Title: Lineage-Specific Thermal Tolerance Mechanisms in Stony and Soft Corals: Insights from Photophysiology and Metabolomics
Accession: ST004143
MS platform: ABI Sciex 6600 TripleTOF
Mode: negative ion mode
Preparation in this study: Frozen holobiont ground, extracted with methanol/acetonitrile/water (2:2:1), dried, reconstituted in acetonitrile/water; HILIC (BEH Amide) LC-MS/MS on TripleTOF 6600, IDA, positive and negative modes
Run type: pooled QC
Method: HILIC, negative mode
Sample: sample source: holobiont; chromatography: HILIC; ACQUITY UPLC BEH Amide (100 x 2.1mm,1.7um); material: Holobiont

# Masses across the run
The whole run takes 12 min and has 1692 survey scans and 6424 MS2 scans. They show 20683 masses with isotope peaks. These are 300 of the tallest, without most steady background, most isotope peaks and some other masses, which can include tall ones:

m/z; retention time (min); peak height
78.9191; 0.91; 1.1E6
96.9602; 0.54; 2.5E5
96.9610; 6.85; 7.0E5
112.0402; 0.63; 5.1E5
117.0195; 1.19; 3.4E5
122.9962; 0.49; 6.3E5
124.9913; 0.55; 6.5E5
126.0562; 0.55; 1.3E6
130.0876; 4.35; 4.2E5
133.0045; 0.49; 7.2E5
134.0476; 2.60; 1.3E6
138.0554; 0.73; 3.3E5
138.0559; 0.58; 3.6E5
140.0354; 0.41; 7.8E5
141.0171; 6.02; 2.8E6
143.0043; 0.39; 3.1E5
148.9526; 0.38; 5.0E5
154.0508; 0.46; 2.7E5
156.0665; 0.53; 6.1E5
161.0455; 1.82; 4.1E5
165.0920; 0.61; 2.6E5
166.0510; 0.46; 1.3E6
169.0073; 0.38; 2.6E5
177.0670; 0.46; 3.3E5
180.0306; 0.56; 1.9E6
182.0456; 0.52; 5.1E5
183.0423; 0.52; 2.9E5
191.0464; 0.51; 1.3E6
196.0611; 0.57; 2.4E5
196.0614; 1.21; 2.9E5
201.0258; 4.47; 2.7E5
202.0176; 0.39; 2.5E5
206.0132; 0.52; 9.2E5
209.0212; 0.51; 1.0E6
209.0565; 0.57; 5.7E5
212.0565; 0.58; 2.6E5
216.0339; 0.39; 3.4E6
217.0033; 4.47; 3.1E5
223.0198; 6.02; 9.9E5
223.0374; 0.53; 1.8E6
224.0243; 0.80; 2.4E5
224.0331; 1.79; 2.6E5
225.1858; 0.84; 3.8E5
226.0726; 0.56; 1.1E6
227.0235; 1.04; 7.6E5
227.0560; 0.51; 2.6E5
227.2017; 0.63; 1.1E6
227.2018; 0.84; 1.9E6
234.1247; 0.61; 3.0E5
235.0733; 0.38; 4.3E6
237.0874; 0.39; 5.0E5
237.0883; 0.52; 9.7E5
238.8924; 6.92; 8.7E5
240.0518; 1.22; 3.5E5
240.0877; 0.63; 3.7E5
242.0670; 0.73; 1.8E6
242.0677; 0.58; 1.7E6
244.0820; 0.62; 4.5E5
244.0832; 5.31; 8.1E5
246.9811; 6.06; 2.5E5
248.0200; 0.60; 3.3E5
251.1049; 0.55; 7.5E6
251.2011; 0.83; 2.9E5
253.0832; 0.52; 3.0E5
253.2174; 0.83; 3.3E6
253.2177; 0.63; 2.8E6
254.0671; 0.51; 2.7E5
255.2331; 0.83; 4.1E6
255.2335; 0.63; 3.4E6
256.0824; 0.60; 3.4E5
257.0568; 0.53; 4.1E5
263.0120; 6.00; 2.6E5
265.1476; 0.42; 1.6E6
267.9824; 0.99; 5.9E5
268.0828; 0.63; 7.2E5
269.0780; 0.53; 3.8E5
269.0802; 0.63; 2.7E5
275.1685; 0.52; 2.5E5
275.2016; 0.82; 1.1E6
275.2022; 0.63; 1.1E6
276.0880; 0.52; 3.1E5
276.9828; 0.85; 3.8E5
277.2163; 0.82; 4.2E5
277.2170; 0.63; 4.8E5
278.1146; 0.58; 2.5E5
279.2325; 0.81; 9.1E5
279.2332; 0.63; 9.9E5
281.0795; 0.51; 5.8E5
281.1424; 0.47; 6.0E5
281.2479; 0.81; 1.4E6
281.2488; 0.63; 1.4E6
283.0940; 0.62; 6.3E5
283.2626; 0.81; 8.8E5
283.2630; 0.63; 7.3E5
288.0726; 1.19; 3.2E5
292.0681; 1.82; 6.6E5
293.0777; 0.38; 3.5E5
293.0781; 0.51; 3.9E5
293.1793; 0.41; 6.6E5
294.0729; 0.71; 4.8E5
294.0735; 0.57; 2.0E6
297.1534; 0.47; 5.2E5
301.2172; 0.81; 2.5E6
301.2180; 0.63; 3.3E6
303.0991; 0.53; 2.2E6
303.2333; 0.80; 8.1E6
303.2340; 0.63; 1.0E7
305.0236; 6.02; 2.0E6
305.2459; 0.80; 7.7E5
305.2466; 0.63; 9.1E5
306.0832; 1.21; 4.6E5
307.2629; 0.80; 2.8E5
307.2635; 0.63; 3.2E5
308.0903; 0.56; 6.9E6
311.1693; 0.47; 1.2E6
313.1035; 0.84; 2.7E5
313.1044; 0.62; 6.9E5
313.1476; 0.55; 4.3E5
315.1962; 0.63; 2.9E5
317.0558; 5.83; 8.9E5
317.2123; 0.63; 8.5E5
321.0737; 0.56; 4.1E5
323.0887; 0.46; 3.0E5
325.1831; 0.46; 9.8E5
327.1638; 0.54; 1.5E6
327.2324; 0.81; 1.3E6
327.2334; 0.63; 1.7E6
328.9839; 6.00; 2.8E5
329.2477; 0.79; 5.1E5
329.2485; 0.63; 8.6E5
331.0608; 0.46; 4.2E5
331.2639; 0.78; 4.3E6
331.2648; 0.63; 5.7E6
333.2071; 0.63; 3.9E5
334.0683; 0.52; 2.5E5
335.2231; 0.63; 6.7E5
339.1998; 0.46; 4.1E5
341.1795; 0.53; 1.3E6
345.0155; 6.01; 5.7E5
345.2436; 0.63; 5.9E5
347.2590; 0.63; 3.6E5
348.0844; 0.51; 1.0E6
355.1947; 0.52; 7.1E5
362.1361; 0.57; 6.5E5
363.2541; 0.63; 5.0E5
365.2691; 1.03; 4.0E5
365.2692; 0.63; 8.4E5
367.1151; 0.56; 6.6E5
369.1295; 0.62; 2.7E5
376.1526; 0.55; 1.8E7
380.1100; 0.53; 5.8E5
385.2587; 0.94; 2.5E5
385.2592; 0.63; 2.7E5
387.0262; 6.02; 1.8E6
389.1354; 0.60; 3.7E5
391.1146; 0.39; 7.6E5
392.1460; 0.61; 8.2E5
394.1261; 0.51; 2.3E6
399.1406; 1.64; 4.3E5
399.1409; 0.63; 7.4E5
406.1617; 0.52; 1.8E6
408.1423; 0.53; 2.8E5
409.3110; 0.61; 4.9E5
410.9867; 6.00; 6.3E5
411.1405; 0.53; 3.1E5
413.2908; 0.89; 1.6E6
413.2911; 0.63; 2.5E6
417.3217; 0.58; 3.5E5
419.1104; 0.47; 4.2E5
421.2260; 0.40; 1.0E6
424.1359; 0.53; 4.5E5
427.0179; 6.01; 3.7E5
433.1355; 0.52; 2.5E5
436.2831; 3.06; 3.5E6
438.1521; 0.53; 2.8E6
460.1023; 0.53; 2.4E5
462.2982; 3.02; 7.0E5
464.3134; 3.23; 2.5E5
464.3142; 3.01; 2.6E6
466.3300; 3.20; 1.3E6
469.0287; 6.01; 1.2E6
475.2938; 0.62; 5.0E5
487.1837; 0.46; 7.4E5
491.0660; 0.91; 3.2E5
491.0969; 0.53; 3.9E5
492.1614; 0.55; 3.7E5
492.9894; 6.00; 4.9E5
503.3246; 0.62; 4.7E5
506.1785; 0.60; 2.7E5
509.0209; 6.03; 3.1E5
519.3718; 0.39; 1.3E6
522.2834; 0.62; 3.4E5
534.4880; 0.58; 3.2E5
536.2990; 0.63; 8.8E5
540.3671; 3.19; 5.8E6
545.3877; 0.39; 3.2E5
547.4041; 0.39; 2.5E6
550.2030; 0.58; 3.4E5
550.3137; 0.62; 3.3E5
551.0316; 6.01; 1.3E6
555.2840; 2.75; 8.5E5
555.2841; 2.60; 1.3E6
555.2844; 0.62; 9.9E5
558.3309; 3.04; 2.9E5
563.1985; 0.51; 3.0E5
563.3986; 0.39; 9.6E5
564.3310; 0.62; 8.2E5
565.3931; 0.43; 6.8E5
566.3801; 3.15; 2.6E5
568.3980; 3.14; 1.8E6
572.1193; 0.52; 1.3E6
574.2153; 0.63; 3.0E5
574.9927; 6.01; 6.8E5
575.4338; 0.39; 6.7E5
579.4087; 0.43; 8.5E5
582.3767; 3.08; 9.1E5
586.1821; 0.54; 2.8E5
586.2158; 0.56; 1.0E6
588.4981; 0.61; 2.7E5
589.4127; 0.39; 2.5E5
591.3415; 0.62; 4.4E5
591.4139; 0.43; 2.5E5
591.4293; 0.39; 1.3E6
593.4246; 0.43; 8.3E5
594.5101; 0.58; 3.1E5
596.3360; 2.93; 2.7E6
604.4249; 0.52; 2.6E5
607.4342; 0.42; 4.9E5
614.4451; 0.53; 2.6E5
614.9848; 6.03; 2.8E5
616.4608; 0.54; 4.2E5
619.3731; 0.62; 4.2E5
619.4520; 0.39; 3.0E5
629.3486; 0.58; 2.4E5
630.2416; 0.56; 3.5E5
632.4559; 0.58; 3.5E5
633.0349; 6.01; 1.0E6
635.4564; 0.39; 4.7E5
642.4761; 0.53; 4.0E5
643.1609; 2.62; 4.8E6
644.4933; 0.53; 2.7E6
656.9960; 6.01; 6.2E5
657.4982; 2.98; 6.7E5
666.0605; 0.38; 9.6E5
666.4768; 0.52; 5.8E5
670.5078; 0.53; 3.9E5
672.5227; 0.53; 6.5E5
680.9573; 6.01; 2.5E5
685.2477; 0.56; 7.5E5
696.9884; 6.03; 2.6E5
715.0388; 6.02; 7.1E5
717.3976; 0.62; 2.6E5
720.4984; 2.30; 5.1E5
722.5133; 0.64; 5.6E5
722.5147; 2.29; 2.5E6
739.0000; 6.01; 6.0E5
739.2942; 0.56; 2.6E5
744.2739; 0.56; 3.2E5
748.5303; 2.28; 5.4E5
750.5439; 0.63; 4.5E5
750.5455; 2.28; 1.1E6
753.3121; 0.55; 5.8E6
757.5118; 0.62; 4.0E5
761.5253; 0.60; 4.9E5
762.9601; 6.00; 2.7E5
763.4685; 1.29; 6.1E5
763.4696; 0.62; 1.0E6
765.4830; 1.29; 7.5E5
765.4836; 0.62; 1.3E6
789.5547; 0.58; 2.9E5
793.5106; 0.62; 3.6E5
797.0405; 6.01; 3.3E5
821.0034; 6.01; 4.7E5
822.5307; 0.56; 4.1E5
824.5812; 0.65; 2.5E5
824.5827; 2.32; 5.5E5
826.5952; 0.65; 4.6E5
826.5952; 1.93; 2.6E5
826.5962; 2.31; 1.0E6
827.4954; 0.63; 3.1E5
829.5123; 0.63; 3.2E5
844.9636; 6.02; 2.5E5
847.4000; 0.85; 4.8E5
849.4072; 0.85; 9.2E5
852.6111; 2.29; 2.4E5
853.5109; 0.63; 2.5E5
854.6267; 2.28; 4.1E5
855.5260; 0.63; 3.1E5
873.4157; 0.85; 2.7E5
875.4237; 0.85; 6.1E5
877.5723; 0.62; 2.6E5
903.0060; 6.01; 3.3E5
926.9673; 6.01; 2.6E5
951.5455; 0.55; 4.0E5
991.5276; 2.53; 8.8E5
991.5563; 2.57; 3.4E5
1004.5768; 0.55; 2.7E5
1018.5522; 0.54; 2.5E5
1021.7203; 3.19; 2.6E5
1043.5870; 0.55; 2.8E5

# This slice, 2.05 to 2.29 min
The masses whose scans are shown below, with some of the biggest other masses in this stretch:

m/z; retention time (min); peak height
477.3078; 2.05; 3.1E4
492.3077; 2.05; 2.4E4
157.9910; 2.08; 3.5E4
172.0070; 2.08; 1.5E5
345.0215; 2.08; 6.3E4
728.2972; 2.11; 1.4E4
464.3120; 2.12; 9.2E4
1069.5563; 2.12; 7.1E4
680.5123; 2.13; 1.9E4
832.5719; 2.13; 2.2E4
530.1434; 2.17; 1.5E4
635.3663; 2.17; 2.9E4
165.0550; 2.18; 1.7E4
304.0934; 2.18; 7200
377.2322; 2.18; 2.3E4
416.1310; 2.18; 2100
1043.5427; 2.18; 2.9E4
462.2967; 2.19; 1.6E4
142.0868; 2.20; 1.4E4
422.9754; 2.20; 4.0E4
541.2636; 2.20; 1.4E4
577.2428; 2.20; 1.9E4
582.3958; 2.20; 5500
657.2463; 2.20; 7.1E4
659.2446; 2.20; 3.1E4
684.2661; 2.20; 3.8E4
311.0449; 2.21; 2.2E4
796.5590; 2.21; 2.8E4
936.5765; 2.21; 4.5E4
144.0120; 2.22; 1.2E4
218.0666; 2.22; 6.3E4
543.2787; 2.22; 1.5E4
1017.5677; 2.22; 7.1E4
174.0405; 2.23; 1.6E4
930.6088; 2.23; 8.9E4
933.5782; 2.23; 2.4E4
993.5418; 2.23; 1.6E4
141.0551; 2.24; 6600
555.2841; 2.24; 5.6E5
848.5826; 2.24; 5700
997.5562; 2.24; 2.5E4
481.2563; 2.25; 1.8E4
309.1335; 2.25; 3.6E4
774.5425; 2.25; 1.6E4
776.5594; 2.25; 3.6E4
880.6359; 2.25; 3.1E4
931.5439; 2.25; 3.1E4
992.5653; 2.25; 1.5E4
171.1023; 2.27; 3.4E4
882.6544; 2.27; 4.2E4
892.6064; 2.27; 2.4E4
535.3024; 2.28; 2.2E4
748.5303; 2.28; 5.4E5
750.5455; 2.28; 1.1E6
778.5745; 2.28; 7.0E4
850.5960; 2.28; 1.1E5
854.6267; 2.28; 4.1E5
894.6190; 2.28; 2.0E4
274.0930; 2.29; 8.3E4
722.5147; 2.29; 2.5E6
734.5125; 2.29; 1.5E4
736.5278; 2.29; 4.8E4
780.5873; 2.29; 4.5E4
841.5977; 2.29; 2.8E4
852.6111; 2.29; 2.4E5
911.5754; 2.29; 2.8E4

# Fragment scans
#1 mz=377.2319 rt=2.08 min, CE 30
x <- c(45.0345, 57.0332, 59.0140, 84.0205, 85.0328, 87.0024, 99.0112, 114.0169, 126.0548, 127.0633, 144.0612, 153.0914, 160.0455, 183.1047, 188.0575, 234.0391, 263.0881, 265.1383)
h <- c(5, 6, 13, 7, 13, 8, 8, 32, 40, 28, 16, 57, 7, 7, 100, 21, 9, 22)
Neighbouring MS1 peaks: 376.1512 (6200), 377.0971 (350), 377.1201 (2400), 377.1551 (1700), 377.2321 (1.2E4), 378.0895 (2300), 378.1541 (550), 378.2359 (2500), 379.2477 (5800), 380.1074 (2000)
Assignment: Tentative composition C22H33O5-. A better scan would help confirm this. Much of the strong signal is not assigned to this ion.

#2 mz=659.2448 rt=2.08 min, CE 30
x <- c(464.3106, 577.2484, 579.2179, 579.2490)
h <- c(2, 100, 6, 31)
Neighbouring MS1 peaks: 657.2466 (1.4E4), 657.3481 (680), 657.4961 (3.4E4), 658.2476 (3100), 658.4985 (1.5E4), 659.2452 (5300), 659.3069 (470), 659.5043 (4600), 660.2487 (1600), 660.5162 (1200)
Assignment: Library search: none. Tentative formulas, best first: C32H39N2O13- 0.13.

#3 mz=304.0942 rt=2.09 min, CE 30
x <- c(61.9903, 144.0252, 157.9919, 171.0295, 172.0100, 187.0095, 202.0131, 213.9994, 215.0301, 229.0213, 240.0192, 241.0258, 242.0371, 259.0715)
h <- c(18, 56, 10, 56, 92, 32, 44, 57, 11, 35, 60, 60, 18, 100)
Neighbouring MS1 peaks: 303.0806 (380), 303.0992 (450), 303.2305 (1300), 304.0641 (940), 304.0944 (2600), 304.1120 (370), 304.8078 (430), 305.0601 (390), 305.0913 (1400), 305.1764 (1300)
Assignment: Level 4: C15H15FN3OS-.
Peak assignments:
  171.0295 C8H8FOS- loss of C7H7N3
  202.0131 C11H5FNS- loss of C4H10N2O
  229.0213 C12H6FN2S- loss of C3H9NO
  241.0258 C13H6FN2S-
  242.0371 C12H8N3OS- loss of C3H7F
  259.0715 C14H12FN2S- loss of CH3NO

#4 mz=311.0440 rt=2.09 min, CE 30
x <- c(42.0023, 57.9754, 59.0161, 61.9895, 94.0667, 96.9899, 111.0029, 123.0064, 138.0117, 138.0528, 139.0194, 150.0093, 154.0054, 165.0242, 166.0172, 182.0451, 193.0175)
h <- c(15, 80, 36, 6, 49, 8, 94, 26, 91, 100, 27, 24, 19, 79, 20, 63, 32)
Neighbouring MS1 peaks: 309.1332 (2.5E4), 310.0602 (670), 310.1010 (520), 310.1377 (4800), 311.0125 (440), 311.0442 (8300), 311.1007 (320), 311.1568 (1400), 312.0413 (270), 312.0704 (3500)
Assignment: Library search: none. Tentative formulas, best first: C11H11N4O5S- 0.10. Small ions: 94.0667 C6H8N-.

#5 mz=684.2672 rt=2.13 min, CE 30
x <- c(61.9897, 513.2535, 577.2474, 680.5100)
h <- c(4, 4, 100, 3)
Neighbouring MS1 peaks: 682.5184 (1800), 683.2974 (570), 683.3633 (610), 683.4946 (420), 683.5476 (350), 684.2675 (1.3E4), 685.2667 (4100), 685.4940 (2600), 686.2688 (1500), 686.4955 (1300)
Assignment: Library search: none. Tentative formulas, best first: C35H42NO13- 0.51; C36H46NO8S2- 0.24. If right, neutral C35H43NO13, [M-H]-.

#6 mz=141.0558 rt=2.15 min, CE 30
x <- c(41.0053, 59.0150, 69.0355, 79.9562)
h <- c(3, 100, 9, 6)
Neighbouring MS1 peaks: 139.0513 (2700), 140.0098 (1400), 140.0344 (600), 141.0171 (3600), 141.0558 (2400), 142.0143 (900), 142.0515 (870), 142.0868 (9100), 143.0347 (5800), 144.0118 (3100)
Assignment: Likely formula C7H10O3 ([M-H]-, ion C7H9O3-). (p = 0.87) The spectrum may be mixed.
Peak assignments:
  59.0150 C2H3O2- loss of C5H6O
  69.0355 C4H5O- loss of C3H4O2

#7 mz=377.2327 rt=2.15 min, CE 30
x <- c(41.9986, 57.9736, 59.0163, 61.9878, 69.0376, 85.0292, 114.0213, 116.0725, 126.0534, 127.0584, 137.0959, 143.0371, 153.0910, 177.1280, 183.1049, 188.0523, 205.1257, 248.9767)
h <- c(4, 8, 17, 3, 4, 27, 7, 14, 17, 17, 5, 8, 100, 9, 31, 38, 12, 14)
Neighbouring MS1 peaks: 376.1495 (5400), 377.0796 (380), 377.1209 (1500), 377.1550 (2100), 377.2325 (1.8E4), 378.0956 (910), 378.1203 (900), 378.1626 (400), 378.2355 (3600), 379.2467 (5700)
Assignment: Tentative composition C22H33O5-.

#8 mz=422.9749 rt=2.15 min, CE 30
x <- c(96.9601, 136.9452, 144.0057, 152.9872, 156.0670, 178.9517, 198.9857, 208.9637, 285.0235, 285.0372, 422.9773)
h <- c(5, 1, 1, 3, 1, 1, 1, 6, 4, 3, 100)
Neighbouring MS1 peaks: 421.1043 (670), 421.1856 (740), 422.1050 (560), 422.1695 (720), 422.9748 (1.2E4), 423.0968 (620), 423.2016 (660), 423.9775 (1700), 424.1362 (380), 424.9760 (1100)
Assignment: Reads as inorganic or metal-containing ion. (p = 0.80)

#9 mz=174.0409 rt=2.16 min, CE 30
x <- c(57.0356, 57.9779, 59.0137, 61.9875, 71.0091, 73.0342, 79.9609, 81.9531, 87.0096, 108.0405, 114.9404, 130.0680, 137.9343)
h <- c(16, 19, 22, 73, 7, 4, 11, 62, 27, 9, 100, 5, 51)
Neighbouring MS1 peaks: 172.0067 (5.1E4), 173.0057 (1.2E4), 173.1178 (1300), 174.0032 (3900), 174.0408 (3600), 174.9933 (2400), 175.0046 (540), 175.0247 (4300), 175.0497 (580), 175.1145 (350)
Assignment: Tentative composition C6H8NO5-. Much of the strong signal is not assigned to this ion. The spectrum may be mixed.

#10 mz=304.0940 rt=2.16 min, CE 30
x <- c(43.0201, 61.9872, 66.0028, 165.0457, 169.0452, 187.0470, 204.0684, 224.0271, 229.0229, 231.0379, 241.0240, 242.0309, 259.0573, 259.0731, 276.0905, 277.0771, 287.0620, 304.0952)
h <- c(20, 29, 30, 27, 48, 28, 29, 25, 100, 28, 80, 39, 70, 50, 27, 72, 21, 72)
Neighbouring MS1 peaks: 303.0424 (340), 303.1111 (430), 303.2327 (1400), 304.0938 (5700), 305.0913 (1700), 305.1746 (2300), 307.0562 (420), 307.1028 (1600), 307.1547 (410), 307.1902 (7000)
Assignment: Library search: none. No formula scored well. Mass differences fit CH3NO to 259.0731. Small ions: 43.0201 C2H3O-.

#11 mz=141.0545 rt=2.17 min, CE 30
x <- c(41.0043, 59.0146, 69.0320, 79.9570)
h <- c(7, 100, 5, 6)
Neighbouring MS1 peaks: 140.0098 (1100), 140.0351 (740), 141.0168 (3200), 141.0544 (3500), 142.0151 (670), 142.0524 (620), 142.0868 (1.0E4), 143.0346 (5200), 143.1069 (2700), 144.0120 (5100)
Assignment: Likely formula C7H10O3 ([M-H]-, ion C7H9O3-). (p = 0.87).
Peak assignments:
  41.0043 C2HO- loss of C5H8O2
  59.0146 C2H3O2- loss of C5H6O

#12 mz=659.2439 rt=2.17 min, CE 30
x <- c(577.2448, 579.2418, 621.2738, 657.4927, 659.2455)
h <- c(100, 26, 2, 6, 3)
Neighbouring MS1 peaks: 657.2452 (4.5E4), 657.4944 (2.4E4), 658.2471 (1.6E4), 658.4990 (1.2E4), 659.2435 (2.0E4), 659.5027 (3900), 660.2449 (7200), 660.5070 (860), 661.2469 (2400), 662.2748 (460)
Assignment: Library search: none. Tentative formulas, best first: C37H39O11- 0.12.

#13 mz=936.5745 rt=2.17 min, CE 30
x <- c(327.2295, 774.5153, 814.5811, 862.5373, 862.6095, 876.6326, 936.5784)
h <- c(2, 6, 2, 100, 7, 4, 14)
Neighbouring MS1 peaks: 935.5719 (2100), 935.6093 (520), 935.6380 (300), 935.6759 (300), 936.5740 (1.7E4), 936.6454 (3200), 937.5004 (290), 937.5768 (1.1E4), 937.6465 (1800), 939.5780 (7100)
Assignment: Probably PC 44:12, C52H80NO8P, as [M+CH3COO]-. (p = 0.83)

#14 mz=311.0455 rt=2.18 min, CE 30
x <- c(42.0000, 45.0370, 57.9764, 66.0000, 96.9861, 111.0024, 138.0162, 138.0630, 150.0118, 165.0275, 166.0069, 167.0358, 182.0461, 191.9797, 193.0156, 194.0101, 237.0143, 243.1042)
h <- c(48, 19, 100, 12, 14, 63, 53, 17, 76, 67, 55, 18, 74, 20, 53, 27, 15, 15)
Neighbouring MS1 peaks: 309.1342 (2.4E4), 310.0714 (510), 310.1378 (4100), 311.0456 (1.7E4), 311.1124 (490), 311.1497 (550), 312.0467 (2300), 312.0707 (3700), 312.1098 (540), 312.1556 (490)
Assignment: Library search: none. Tentative formulas, best first: C11H11N4O5S- 0.58. If right, neutral C11H12N4O5S, [M-H]-. Under C11H11N4O5S-: fragments: 182.0461 C8H8NO4-, 166.0069 C6H4N3OS-, 150.0118 C6H4N3S-, 111.0024 C4H3N2S-, 96.9861 C3HN2S-, 57.9764 CNS-, 42.0000 CNO-.

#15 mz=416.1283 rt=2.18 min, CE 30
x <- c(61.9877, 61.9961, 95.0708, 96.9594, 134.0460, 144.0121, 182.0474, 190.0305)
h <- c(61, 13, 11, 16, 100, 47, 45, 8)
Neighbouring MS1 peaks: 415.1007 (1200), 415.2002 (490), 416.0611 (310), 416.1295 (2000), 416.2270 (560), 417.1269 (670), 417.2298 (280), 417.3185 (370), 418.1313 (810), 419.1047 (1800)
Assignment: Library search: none. Tentative formulas, best first: C20H22N3O5S- 0.65. Under C20H22N3O5S-: assigned product ions: 182.0474 C5H12NO4S-, 144.0121 C5H6NO2S-, 134.0460 C4H8NO4-, 96.9594 HO4S-.

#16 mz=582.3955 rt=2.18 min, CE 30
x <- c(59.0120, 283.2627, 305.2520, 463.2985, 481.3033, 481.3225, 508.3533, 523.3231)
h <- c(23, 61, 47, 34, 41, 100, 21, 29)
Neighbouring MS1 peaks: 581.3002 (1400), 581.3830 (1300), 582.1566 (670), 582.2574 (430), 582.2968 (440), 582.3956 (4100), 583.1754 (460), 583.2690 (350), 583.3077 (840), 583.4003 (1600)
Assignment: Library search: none. Tentative formulas, best first: C31H56N3O5S- 0.08. Mass differences fit C3H9N to 523.3231.

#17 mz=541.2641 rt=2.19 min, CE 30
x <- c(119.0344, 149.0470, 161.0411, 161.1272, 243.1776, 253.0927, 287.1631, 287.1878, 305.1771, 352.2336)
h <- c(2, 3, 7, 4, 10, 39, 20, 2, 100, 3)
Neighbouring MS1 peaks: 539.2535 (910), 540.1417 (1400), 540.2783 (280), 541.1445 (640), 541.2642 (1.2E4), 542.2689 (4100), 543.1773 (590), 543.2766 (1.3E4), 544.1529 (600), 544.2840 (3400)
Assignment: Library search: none. No formula scored well.

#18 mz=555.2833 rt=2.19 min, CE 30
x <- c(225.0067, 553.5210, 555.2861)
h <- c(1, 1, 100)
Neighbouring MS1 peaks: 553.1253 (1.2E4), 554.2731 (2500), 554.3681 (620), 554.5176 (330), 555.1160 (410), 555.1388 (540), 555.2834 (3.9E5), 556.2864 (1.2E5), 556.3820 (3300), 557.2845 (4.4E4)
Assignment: Tentatively the lipid SQMG 16:0 (C25H48O11S, [M-H]-). (p = 0.57).
Peak assignments:
  225.0067 C6H9O7S-
  555.2861 precursor

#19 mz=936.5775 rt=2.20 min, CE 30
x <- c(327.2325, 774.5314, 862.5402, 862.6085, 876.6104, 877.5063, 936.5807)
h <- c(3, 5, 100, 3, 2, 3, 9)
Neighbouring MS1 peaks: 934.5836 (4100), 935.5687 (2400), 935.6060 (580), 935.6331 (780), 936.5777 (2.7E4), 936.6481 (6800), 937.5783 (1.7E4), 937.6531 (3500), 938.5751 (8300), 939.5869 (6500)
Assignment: Probably PC 44:12, C52H80NO8P, as [M+CH3COO]-. (p = 0.83)

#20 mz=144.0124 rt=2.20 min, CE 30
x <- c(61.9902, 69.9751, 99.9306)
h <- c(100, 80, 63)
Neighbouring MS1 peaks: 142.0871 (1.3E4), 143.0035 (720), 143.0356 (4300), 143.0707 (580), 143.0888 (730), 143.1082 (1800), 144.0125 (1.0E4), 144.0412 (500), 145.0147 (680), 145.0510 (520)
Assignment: Tentative composition C5H6NO2S-. Another ion of the same compound would help confirm this.

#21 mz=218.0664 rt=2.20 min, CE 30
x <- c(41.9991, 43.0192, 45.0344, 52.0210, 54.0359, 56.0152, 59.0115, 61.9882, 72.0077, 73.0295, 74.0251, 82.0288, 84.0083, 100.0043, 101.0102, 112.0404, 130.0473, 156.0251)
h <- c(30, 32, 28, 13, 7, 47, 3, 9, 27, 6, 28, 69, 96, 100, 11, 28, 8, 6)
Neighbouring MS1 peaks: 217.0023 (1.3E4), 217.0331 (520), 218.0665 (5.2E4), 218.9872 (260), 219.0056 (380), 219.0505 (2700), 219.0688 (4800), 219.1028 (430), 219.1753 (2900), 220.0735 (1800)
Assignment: Likely formula C8H13NO6 ([M-H]-, ion C8H12NO6-). (p = 0.90). Likely class: Carboxylic acids and derivatives.
Possible structures for C8H13NO6 [M-H]- (probability):
  CCOC(=O)C(=O)NC(C(=O)O)C(C)O (in silico): 19%
  none of these: 81%
Peak assignments:
  41.9991 CNO- loss of C7H12O5
  43.0192 C2H3O- loss of C6H9NO5
  45.0344 C2H5O- loss of C6H7NO5
  54.0359 C3H4N- loss of C5H8O6
  56.0152 C2H2NO- loss of C6H10O5
  72.0077 C2H2NO2- loss of C6H10O4
  73.0295 C3H5O2- loss of C5H7NO4
  74.0251 C2H4NO2- loss of C6H8O4
  82.0288 C4H4NO- loss of C4H8O5
  84.0083 C3H2NO2- loss of C5H10O4
  100.0043 C3H2NO3- loss of C5H10O3
  112.0404 C5H6NO2- loss of C3H6O4

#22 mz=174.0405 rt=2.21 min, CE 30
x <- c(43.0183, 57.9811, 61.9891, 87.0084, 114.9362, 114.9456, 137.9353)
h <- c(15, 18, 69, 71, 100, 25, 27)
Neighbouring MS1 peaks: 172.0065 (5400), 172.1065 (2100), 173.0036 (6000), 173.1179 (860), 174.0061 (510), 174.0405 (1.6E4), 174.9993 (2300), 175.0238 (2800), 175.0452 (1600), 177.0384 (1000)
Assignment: Tentative composition C6H8NO5-. Much of the strong signal is not assigned to this ion.

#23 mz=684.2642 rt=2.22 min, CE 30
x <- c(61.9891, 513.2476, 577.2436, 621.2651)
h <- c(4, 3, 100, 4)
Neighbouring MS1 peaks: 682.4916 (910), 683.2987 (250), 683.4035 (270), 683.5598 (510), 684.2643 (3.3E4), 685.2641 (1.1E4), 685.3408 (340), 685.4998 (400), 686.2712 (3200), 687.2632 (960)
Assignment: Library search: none. Tentative formulas, best first: C39H44NO6P2- 0.13.

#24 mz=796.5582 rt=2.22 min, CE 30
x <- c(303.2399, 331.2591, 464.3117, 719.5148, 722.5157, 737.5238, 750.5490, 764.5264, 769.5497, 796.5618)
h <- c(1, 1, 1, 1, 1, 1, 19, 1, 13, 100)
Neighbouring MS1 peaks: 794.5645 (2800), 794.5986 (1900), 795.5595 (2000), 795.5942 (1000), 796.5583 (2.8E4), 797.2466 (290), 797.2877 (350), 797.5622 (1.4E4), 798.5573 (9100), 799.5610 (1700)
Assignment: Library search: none. No formula scored well. Mass differences fit HCN to 769.5497, CH2O2 to 750.5490.

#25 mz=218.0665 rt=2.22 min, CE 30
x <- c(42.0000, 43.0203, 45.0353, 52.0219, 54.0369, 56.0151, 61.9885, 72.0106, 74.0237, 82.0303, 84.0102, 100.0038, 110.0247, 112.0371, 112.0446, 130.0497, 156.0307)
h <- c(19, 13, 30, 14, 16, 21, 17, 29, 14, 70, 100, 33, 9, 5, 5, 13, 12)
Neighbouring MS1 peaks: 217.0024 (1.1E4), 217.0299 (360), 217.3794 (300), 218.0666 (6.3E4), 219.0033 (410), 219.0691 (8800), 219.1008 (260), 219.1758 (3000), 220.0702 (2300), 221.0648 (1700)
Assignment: Composition C8H12NO6-; not identified further. (p = 0.96). Likely class: Carboxylic acids and derivatives.
Peak assignments:
  42.0000 CNO- loss of C7H12O5
  43.0203 C2H3O- loss of C6H9NO5
  45.0353 C2H5O- loss of C6H7NO5
  56.0151 C2H2NO- loss of C6H10O5
  74.0237 C2H4NO2- loss of C6H8O4
  82.0303 C4H4NO- loss of C4H8O5
  84.0102 C3H2NO2- loss of C5H10O4
  100.0038 C3H2NO3- loss of C5H10O3
  110.0247 C5H4NO2- loss of C3H8O4
  130.0497 C5H8NO3- loss of C3H4O3
  156.0307 C6H6NO4- loss of C2H6O2

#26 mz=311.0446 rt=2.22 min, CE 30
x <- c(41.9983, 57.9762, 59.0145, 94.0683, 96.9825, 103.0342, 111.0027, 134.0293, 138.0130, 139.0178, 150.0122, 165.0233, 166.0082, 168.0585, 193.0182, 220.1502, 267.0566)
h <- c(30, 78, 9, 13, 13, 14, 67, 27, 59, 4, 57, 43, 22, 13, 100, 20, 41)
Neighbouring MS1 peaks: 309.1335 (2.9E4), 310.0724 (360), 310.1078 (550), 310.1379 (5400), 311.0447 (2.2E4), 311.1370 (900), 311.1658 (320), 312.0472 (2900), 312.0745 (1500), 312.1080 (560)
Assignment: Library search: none. Tentative formulas, best first: C11H11N4O5S- 0.53. If right, neutral C11H12N4O5S, [M-H]-. Under C11H11N4O5S-: peaks explained: 267.0566 C10H11N4O3S-, 166.0082 C6H4N3OS-, 150.0122 C6H4N3S-, 138.0130 C5H4N3S-, 111.0027 C4H3N2S-, 103.0342 C3H7N2S-, 59.0145 C2H3O2-, 57.9762 CNS-, 41.9983 CNO-.

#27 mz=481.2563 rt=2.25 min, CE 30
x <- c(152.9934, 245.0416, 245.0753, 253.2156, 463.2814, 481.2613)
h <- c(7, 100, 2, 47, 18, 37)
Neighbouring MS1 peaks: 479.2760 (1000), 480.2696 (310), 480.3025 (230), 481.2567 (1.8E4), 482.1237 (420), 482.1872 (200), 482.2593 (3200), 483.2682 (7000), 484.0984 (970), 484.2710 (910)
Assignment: Tentatively the lipid LPG 16:1 (C22H43O9P, [M-H]-). (p = 0.83).
Peak assignments:
  245.0416 C6H14O8P-
  253.2156 C16H29O2-
  481.2613 precursor

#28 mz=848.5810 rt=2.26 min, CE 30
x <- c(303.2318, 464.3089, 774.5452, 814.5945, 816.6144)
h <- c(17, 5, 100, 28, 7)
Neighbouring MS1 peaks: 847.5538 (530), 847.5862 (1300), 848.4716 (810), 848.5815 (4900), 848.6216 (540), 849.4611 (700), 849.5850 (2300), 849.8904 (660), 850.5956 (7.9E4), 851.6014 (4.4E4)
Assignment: Tentative composition C46H84NNaO9P-. Another ion of the same compound would help confirm this. (p = 0.90)

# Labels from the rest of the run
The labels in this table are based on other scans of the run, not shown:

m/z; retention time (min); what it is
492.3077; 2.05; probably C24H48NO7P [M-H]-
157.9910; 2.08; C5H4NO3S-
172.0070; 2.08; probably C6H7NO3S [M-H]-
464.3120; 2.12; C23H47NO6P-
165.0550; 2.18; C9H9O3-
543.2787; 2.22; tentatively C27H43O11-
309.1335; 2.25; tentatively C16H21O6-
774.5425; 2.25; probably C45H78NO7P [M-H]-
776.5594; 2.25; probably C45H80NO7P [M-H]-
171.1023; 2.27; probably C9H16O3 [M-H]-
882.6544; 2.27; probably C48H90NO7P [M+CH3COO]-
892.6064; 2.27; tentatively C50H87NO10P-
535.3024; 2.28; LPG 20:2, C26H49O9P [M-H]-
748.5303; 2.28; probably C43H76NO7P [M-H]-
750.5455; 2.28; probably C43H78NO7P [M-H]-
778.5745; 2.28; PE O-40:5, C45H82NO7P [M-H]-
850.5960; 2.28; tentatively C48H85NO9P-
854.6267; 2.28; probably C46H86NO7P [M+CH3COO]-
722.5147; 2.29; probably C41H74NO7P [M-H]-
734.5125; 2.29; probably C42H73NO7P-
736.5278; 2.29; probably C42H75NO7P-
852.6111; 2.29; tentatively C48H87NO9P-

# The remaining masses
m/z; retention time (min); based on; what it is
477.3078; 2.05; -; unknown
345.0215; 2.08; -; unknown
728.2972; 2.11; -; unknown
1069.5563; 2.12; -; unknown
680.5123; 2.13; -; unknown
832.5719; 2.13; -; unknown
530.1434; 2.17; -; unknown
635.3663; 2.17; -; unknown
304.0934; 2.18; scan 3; C15H15FN3OS-
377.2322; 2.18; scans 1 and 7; tentatively C22H33O5- (the spectrum may be mixed)
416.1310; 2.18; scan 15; unknown
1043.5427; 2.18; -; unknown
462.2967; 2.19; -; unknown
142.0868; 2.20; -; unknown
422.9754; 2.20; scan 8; probably an inorganic or metal-containing ion
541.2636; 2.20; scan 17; unknown
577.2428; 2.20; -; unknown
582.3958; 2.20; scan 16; unknown
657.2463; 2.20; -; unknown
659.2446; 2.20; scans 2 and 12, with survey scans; probably an isotope peak of 657.2463
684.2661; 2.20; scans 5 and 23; unknown
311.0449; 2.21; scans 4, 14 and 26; unknown
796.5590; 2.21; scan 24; unknown
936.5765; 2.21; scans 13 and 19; likely PC 44:12, C52H80NO8P [M+CH3COO]-
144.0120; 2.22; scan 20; tentatively C5H6NO2S-
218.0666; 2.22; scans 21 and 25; probably C8H13NO6 [M-H]-
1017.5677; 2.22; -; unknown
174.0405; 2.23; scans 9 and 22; tentatively C6H8NO5- (the spectrum may be mixed)
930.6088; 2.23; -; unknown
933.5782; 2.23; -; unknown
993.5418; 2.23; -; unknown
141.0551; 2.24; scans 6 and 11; probably C7H10O3 [M-H]- (the spectrum may be mixed)
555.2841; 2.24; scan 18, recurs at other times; tentatively SQMG 16:0, C25H48O11S [M-H]- (perhaps background, or a peak's tail)
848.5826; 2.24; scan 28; tentatively C46H84NNaO9P-
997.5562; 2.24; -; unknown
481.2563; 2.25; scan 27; tentatively LPG 16:1, C22H43O9P [M-H]-
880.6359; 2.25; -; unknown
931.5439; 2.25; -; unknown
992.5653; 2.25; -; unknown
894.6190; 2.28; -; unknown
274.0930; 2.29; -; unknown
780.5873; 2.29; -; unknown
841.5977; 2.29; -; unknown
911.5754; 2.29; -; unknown